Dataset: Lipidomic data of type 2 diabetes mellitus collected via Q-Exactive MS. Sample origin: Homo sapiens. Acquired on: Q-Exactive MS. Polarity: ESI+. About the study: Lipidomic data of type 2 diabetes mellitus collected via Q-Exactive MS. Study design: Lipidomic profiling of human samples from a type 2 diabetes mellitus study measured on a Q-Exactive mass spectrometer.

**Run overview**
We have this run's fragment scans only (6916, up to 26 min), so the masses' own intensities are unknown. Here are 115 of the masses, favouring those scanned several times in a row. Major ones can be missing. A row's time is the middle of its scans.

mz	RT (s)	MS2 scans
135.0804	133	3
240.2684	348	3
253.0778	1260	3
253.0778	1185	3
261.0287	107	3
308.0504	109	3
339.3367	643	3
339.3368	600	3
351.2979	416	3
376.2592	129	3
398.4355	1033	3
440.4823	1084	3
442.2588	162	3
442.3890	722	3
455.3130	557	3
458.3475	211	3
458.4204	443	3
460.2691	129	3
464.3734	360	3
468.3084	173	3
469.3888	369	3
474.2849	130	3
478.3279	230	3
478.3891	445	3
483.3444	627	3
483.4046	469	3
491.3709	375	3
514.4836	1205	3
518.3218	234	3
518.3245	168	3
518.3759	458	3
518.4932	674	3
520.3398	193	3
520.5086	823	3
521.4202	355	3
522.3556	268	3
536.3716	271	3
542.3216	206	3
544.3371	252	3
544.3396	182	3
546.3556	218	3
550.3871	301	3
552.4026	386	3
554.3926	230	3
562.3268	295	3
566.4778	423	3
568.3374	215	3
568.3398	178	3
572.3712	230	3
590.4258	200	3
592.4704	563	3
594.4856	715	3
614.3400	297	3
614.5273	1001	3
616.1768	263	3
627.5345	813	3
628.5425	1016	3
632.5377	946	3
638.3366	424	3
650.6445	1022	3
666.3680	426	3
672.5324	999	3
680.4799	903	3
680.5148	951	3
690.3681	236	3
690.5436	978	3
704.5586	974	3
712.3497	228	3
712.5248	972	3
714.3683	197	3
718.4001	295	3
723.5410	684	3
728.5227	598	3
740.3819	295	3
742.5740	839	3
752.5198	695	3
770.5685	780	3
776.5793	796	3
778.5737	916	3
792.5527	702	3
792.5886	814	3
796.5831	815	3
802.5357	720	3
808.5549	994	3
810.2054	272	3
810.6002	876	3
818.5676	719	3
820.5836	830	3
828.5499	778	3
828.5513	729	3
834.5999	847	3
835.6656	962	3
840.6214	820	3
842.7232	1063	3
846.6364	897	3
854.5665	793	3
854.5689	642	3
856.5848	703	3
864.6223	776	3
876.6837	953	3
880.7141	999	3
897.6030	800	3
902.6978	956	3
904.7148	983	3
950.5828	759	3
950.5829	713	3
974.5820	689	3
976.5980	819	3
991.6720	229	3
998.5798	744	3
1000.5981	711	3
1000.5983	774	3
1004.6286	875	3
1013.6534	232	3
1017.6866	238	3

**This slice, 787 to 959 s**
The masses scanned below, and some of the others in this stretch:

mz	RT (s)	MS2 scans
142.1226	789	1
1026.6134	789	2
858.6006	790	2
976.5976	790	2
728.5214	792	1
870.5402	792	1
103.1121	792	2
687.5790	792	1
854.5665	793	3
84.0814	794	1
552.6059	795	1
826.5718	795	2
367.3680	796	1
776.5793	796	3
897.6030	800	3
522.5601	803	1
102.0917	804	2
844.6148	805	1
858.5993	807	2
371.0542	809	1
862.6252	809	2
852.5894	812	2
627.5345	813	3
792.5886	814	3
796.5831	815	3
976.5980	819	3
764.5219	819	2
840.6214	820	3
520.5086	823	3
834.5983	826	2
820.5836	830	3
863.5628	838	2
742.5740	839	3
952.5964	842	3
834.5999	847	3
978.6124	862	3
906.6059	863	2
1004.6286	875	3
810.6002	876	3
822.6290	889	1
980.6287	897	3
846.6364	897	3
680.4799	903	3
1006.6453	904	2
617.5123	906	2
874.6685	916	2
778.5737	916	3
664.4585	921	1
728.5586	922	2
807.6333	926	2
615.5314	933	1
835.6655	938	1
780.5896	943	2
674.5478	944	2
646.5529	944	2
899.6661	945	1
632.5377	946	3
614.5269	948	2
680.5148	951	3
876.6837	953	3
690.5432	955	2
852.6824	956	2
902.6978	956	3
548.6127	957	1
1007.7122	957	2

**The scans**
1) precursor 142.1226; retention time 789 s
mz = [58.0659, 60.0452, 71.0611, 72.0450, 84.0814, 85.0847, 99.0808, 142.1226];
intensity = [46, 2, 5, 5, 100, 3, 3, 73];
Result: Likely formula C8H15NO ([M+H]+, ion C8H16NO+). (p = 0.72).
Peak assignments: m/z 58.0659 C3H8N+; m/z 72.0450 C3H6NO+; m/z 84.0814 C5H10N+; m/z 142.1226 precursor

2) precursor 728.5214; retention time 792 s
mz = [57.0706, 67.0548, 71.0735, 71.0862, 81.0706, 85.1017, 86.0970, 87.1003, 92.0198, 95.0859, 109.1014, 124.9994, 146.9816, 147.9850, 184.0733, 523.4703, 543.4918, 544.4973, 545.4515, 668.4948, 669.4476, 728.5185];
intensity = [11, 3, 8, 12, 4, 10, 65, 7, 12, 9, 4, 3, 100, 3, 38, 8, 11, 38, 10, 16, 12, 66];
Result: Likely formula C38H76NO8P ([M+Na]+, ion C38H76NNaO8P+). (p = 0.77). Likely class: Glycerophospholipids.
Peak assignments: m/z 57.0706 C4H9+; m/z 71.0862 C5H11+; m/z 81.0706 C6H9+; m/z 85.1017 C6H13+; m/z 86.0970 C5H12N+; m/z 95.0859 C7H11+; m/z 109.1014 C8H13+; m/z 146.9816 C2H5NaO4P+; m/z 523.4703 C31H64NaO4+; m/z 543.4918 C33H68O3P+; m/z 669.4476 C35H67NaO8P+; m/z 728.5185 precursor

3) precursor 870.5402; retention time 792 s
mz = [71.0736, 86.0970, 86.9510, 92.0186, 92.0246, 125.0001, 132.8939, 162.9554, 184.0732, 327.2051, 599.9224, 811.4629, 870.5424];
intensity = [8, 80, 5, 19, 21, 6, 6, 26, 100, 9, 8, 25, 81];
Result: Likely the lipid PC 40:7 (C48H82NO8P, [M+K]+). Another ion of the same compound would help confirm this. (p = 0.79).
Peak assignments: m/z 86.0970 C5H12N+; m/z 162.9554 C2H5KO4P+; m/z 870.5424 precursor

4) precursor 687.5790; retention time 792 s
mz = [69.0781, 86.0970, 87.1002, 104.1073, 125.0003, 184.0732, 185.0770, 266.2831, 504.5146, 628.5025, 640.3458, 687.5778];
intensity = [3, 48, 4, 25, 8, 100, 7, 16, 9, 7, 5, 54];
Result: By mass alone: 104.1073 C5H14NO+, 86.0970 C5H12N+. Commonly read as 104.1073 (choline), though other structures fit. Ranked ion formulas (unconfirmed): C39H80N2O5P+ 0.15.

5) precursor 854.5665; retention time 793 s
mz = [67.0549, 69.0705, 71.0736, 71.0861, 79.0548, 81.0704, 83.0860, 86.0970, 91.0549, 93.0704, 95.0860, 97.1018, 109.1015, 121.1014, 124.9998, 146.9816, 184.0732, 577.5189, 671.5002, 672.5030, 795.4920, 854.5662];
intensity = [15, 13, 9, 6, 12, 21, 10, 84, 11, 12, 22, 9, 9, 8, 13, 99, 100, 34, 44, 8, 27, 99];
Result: Appears at about the same time as scan 3, and together they fit one molecule, C48H82NO8P, as [M+K]+ there and [M+Na]+ here. So this ion is probably C48H82NNaO8P+.
Peak assignments: m/z 67.0549 C5H7+; m/z 69.0705 C5H9+; m/z 71.0861 C5H11+; m/z 79.0548 C6H7+; m/z 81.0704 C6H9+; m/z 83.0860 C6H11+; m/z 86.0970 C5H12N+; m/z 91.0549 C7H7+; m/z 93.0704 C7H9+; m/z 95.0860 C7H11+; m/z 97.1018 C7H13+; m/z 109.1015 C8H13+; m/z 121.1014 C9H13+; m/z 146.9816 C2H5NaO4P+; m/z 671.5002 C36H73NaO7P+; m/z 854.5662 precursor

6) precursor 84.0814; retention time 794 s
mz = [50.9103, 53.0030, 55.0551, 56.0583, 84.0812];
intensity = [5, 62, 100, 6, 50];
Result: Best ion formula, uncertain: C5H10N+. (p = 0.85).
Peak assignments: m/z 55.0551 C4H7+; m/z 84.0812 precursor

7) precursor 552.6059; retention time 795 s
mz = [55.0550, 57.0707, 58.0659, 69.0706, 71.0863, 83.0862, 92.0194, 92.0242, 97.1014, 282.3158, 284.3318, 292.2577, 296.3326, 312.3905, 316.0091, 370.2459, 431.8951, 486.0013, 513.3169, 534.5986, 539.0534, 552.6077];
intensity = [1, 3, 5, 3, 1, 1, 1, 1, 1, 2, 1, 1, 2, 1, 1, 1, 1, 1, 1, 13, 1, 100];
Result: Likely formula C37H77NO ([M+H]+, ion C37H78NO+). (p = 0.83).
Peak assignments: m/z 55.0550 C4H7+; m/z 57.0707 C4H9+; m/z 58.0659 C3H8N+; m/z 69.0706 C5H9+; m/z 71.0863 C5H11+; m/z 83.0862 C6H11+; m/z 97.1014 C7H13+; m/z 282.3158 C19H40N+; m/z 284.3318 C19H42N+; m/z 296.3326 C20H42N+; m/z 534.5986 C37H76N+; m/z 552.6077 precursor
Structure candidates for C37H77NO [M+H]+, most likely first: CCCCCCCCCCCCCCCCCCN(C)CC(O)CCCCCCCCCCCCCCCC (in silico) 0.12; none of these 0.88

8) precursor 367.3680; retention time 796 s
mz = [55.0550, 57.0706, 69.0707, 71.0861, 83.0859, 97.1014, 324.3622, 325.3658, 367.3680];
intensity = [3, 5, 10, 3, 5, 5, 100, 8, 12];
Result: Likely formula C23H46N2O ([M+H]+, ion C23H47N2O+).

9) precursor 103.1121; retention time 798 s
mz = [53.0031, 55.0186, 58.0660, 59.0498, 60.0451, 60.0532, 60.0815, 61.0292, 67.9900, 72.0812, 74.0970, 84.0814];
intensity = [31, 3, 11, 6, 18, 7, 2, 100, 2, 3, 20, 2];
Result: By mass alone: 74.0970 C4H12N+, 59.0498 C3H7O+.

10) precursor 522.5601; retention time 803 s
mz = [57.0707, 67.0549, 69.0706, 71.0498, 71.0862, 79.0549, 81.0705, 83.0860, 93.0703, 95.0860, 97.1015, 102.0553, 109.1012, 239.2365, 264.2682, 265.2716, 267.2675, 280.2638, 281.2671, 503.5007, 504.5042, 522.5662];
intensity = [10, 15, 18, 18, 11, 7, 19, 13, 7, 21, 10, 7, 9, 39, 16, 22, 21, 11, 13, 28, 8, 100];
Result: By mass alone: 109.1012 C8H13+, 102.0553 C4H8NO2+, 97.1015 C7H13+, 95.0860 C7H11+, 93.0703 C7H9+, 83.0860 C6H11+, 81.0705 C6H9+, 79.0549 C6H7+, 71.0862 C5H11+, 71.0498 C4H7O+, 69.0706 C5H9+, 67.0549 C5H7+.

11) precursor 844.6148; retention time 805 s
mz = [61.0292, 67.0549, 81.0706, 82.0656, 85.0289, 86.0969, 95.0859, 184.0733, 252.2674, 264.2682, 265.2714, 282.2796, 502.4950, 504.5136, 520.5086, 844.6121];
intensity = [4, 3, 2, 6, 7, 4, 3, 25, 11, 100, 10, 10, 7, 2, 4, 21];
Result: The ion is C46H86NO12+.

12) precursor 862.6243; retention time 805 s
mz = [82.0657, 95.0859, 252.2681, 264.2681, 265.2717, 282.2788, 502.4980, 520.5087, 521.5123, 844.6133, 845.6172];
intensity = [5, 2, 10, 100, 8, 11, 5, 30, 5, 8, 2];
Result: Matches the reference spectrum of Hex2Cer 18:1;O2/16:0: C46H87NO13, ion [M+H]+.
Peak assignments: m/z 82.0657 C5H8N+; m/z 95.0859 C7H11+; m/z 520.5087 C34H66NO2+

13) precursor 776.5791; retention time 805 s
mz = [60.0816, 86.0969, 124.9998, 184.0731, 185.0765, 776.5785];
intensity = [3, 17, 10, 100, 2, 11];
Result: Likely formula C42H82NO9P ([M+H]+, ion C42H83NO9P+). (p = 0.85). Likely class: Glycerophospholipids.
Peak assignments: m/z 86.0969 C5H12N+; m/z 124.9998 C2H6O4P+; m/z 184.0731 C5H15NO4P+; m/z 776.5785 precursor

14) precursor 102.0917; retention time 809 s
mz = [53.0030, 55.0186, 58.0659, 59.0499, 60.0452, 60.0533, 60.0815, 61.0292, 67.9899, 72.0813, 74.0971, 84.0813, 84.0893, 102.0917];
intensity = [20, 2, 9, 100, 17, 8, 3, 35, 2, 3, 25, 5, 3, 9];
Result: Best ion formula, uncertain: C5H12NO+. (p = 0.90).
Peak assignments: m/z 58.0659 C3H8N+; m/z 59.0499 C3H7O+; m/z 60.0452 C2H6NO+; m/z 74.0971 C4H12N+; m/z 84.0813 C5H10N+; m/z 102.0917 precursor

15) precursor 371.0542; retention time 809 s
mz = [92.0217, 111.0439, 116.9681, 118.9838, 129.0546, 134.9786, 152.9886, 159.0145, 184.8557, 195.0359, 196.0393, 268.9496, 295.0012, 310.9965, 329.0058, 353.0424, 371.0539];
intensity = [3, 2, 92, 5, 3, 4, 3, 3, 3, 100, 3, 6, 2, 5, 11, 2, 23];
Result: Reads as metal adduct ion. (p = 0.78)

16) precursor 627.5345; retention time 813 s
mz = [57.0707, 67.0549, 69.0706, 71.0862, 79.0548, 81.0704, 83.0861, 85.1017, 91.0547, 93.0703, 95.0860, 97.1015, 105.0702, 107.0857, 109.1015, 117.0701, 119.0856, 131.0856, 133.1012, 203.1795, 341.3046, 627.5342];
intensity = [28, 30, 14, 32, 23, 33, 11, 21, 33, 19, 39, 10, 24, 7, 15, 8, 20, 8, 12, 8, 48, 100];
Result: Best ion formula, uncertain: C41H71O4+. (p = 0.51).
Peak assignments: m/z 57.0707 C4H9+; m/z 67.0549 C5H7+; m/z 69.0706 C5H9+; m/z 71.0862 C5H11+; m/z 79.0548 C6H7+; m/z 81.0704 C6H9+; m/z 83.0861 C6H11+; m/z 85.1017 C6H13+; m/z 91.0547 C7H7+; m/z 93.0703 C7H9+; m/z 95.0860 C7H11+; m/z 97.1015 C7H13+; m/z 105.0702 C8H9+; m/z 107.0857 C8H11+; m/z 109.1015 C8H13+; m/z 117.0701 C9H9+; m/z 119.0856 C9H11+; m/z 131.0856 C10H11+; m/z 133.1012 C10H13+; m/z 203.1795 C15H23+; m/z 627.5342 precursor

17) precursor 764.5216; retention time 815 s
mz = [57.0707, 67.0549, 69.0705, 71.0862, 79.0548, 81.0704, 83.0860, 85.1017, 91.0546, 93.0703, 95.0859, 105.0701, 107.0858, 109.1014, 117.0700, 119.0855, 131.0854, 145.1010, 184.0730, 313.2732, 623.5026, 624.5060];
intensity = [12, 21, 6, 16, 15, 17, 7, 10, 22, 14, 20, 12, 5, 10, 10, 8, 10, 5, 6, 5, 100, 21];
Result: The ion is C43H75NO8P+. (p = 1.00). Likely class: Glycerophospholipids.
Peak assignments: m/z 57.0707 C4H9+; m/z 67.0549 C5H7+; m/z 69.0705 C5H9+; m/z 71.0862 C5H11+; m/z 79.0548 C6H7+; m/z 81.0704 C6H9+; m/z 83.0860 C6H11+; m/z 85.1017 C6H13+; m/z 91.0546 C7H7+; m/z 93.0703 C7H9+; m/z 95.0859 C7H11+; m/z 105.0701 C8H9+; m/z 107.0858 C8H11+; m/z 109.1014 C8H13+; m/z 117.0700 C9H9+; m/z 119.0855 C9H11+; m/z 131.0854 C10H11+; m/z 145.1010 C11H13+; m/z 184.0730 C5H15NO4P+

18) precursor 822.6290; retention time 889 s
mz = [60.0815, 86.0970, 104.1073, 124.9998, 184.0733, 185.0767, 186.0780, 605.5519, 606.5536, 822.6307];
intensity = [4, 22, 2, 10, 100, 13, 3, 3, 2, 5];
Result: A weak lead: PC O-40:6, C48H86NO7P, [M+H]+. What was isolated is the M+2 isotope of that ion. (p = 0.63)

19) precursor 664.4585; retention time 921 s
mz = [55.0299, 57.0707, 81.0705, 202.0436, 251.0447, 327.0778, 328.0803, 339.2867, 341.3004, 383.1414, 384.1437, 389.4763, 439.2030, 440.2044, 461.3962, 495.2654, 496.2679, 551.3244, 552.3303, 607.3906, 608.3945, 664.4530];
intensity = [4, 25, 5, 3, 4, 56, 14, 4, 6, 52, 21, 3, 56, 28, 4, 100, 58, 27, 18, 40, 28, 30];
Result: The ion is C42H64O4P+. What was isolated is the M+1 isotope of that ion.

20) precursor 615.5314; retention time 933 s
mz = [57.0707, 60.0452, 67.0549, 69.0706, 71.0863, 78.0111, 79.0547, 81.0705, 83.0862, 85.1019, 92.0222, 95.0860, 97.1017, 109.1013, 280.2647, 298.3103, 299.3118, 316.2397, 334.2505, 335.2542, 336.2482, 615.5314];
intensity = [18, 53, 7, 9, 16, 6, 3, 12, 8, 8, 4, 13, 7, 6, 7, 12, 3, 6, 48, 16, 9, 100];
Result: By mass alone: 109.1013 C8H13+, 97.1017 C7H13+, 95.0860 C7H11+, 85.1019 C6H13+, 83.0862 C6H11+, 81.0705 C6H9+, 79.0547 C6H7+, 71.0863 C5H11+, 69.0706 C5H9+, 67.0549 C5H7+.

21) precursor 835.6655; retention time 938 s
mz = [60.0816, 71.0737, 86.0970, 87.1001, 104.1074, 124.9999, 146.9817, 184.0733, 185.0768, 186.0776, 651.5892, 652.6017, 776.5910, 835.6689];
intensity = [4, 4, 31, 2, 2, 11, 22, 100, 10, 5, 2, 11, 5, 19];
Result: Best ion formula, uncertain: C47H93N2NaO6P+. (p = 0.69).
Peak assignments: m/z 60.0816 C3H10N+; m/z 86.0970 C5H12N+; m/z 146.9817 C2H5NaO4P+; m/z 652.6017 C42H79NNaO2+; m/z 835.6689 precursor

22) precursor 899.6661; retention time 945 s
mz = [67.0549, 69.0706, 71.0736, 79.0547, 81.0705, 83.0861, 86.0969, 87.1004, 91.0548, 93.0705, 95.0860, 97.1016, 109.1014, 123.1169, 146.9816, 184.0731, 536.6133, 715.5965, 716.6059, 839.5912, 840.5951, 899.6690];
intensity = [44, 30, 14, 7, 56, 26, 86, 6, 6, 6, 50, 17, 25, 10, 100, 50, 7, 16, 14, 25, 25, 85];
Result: Precursor loses C3H9N to 840.5951. By mass alone: 123.1169 C9H15+, 109.1014 C8H13+, 97.1016 C7H13+, 95.0860 C7H11+, 93.0705 C7H9+, 91.0548 C7H7+, 86.0969 C5H12N+, 83.0861 C6H11+, 81.0705 C6H9+, 79.0547 C6H7+, 69.0706 C5H9+, 67.0549 C5H7+.

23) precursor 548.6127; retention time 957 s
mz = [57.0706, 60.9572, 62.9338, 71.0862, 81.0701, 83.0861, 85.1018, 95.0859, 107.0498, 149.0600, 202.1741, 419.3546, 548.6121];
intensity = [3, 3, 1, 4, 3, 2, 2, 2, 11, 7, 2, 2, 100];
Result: By mass alone: 107.0498 C7H7O+, 95.0859 C7H11+, 85.1018 C6H13+, 83.0861 C6H11+, 81.0701 C6H9+, 71.0862 C5H11+, 57.0706 C4H9+.

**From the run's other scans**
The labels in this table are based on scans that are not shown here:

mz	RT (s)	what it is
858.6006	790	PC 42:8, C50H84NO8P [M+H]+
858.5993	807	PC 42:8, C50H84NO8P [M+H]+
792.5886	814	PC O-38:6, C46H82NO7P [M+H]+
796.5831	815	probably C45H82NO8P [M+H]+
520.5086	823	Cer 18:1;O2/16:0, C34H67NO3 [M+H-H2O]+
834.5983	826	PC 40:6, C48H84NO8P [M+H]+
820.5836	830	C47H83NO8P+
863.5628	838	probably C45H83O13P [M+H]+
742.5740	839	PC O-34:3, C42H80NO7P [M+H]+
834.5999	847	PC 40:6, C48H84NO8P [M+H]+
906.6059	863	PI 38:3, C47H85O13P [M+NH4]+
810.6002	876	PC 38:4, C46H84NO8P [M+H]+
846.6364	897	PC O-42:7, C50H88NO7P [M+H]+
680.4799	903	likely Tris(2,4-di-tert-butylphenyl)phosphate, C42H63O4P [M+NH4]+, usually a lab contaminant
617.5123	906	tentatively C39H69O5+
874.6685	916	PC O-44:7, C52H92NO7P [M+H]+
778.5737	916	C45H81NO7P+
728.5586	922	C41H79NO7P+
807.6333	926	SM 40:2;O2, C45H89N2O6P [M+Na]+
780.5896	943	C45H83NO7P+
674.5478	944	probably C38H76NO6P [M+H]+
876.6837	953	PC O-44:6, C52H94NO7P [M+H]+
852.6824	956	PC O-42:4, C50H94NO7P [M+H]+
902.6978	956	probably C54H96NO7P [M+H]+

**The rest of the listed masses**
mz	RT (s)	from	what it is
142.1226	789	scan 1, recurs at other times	probably C8H15NO [M+H]+ (perhaps background, or a peak's tail)
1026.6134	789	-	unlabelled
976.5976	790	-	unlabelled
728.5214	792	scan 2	probably C38H76NO8P [M+Na]+
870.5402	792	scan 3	likely PC 40:7, C48H82NO8P [M+K]+
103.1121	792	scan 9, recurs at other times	unlabelled (perhaps background, or a peak's tail)
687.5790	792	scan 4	unlabelled
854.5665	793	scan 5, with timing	probably [M+Na]+ of the molecule that gives 870.5402 (likely PC 40:7)
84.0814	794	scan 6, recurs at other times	tentatively C5H10N+ (perhaps background, or a peak's tail)
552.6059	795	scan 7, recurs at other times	probably C37H77NO [M+H]+ (perhaps background, or a peak's tail)
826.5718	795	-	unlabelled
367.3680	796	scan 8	probably C23H46N2O [M+H]+
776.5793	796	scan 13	probably C42H82NO9P [M+H]+
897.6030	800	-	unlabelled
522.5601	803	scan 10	unlabelled
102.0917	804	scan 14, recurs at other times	tentatively C5H12NO+ (perhaps background, or a peak's tail)
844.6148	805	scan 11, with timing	probably [M+H-H2O]+ of the molecule that gives 862.6252 (putatively Hex2Cer 18:1;O2/16:0)
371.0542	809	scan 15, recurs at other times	probably a metal adduct ion (perhaps background, or a peak's tail)
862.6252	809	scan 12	putatively Hex2Cer 18:1;O2/16:0, C46H87NO13 [M+H]+
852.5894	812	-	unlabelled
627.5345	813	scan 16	tentatively C41H71O4+
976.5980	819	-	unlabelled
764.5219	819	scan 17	C43H75NO8P+
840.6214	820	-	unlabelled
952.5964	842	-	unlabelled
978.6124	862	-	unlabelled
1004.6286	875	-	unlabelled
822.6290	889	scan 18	perhaps an isotope peak of C48H87NO7P+
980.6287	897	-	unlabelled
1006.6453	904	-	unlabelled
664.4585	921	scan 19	perhaps an isotope peak of C42H64O4P+
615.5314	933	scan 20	unlabelled
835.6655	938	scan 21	tentatively C47H93N2NaO6P+
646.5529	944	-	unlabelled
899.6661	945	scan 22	unlabelled
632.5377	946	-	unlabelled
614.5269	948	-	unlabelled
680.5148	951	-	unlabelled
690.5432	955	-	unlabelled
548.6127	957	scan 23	unlabelled
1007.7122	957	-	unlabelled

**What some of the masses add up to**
- At 792 s, 2 masses probably come from one molecule, likely PC 40:7 (C48H82NO8P): 870.5402 [M+K]+ and 854.5665 [M+Na]+.
- At 809 s, 2 masses probably come from one molecule, putatively Hex2Cer 18:1;O2/16:0 (C46H87NO13): 862.6252 [M+H]+ and 844.6148 [M+H-H2O]+.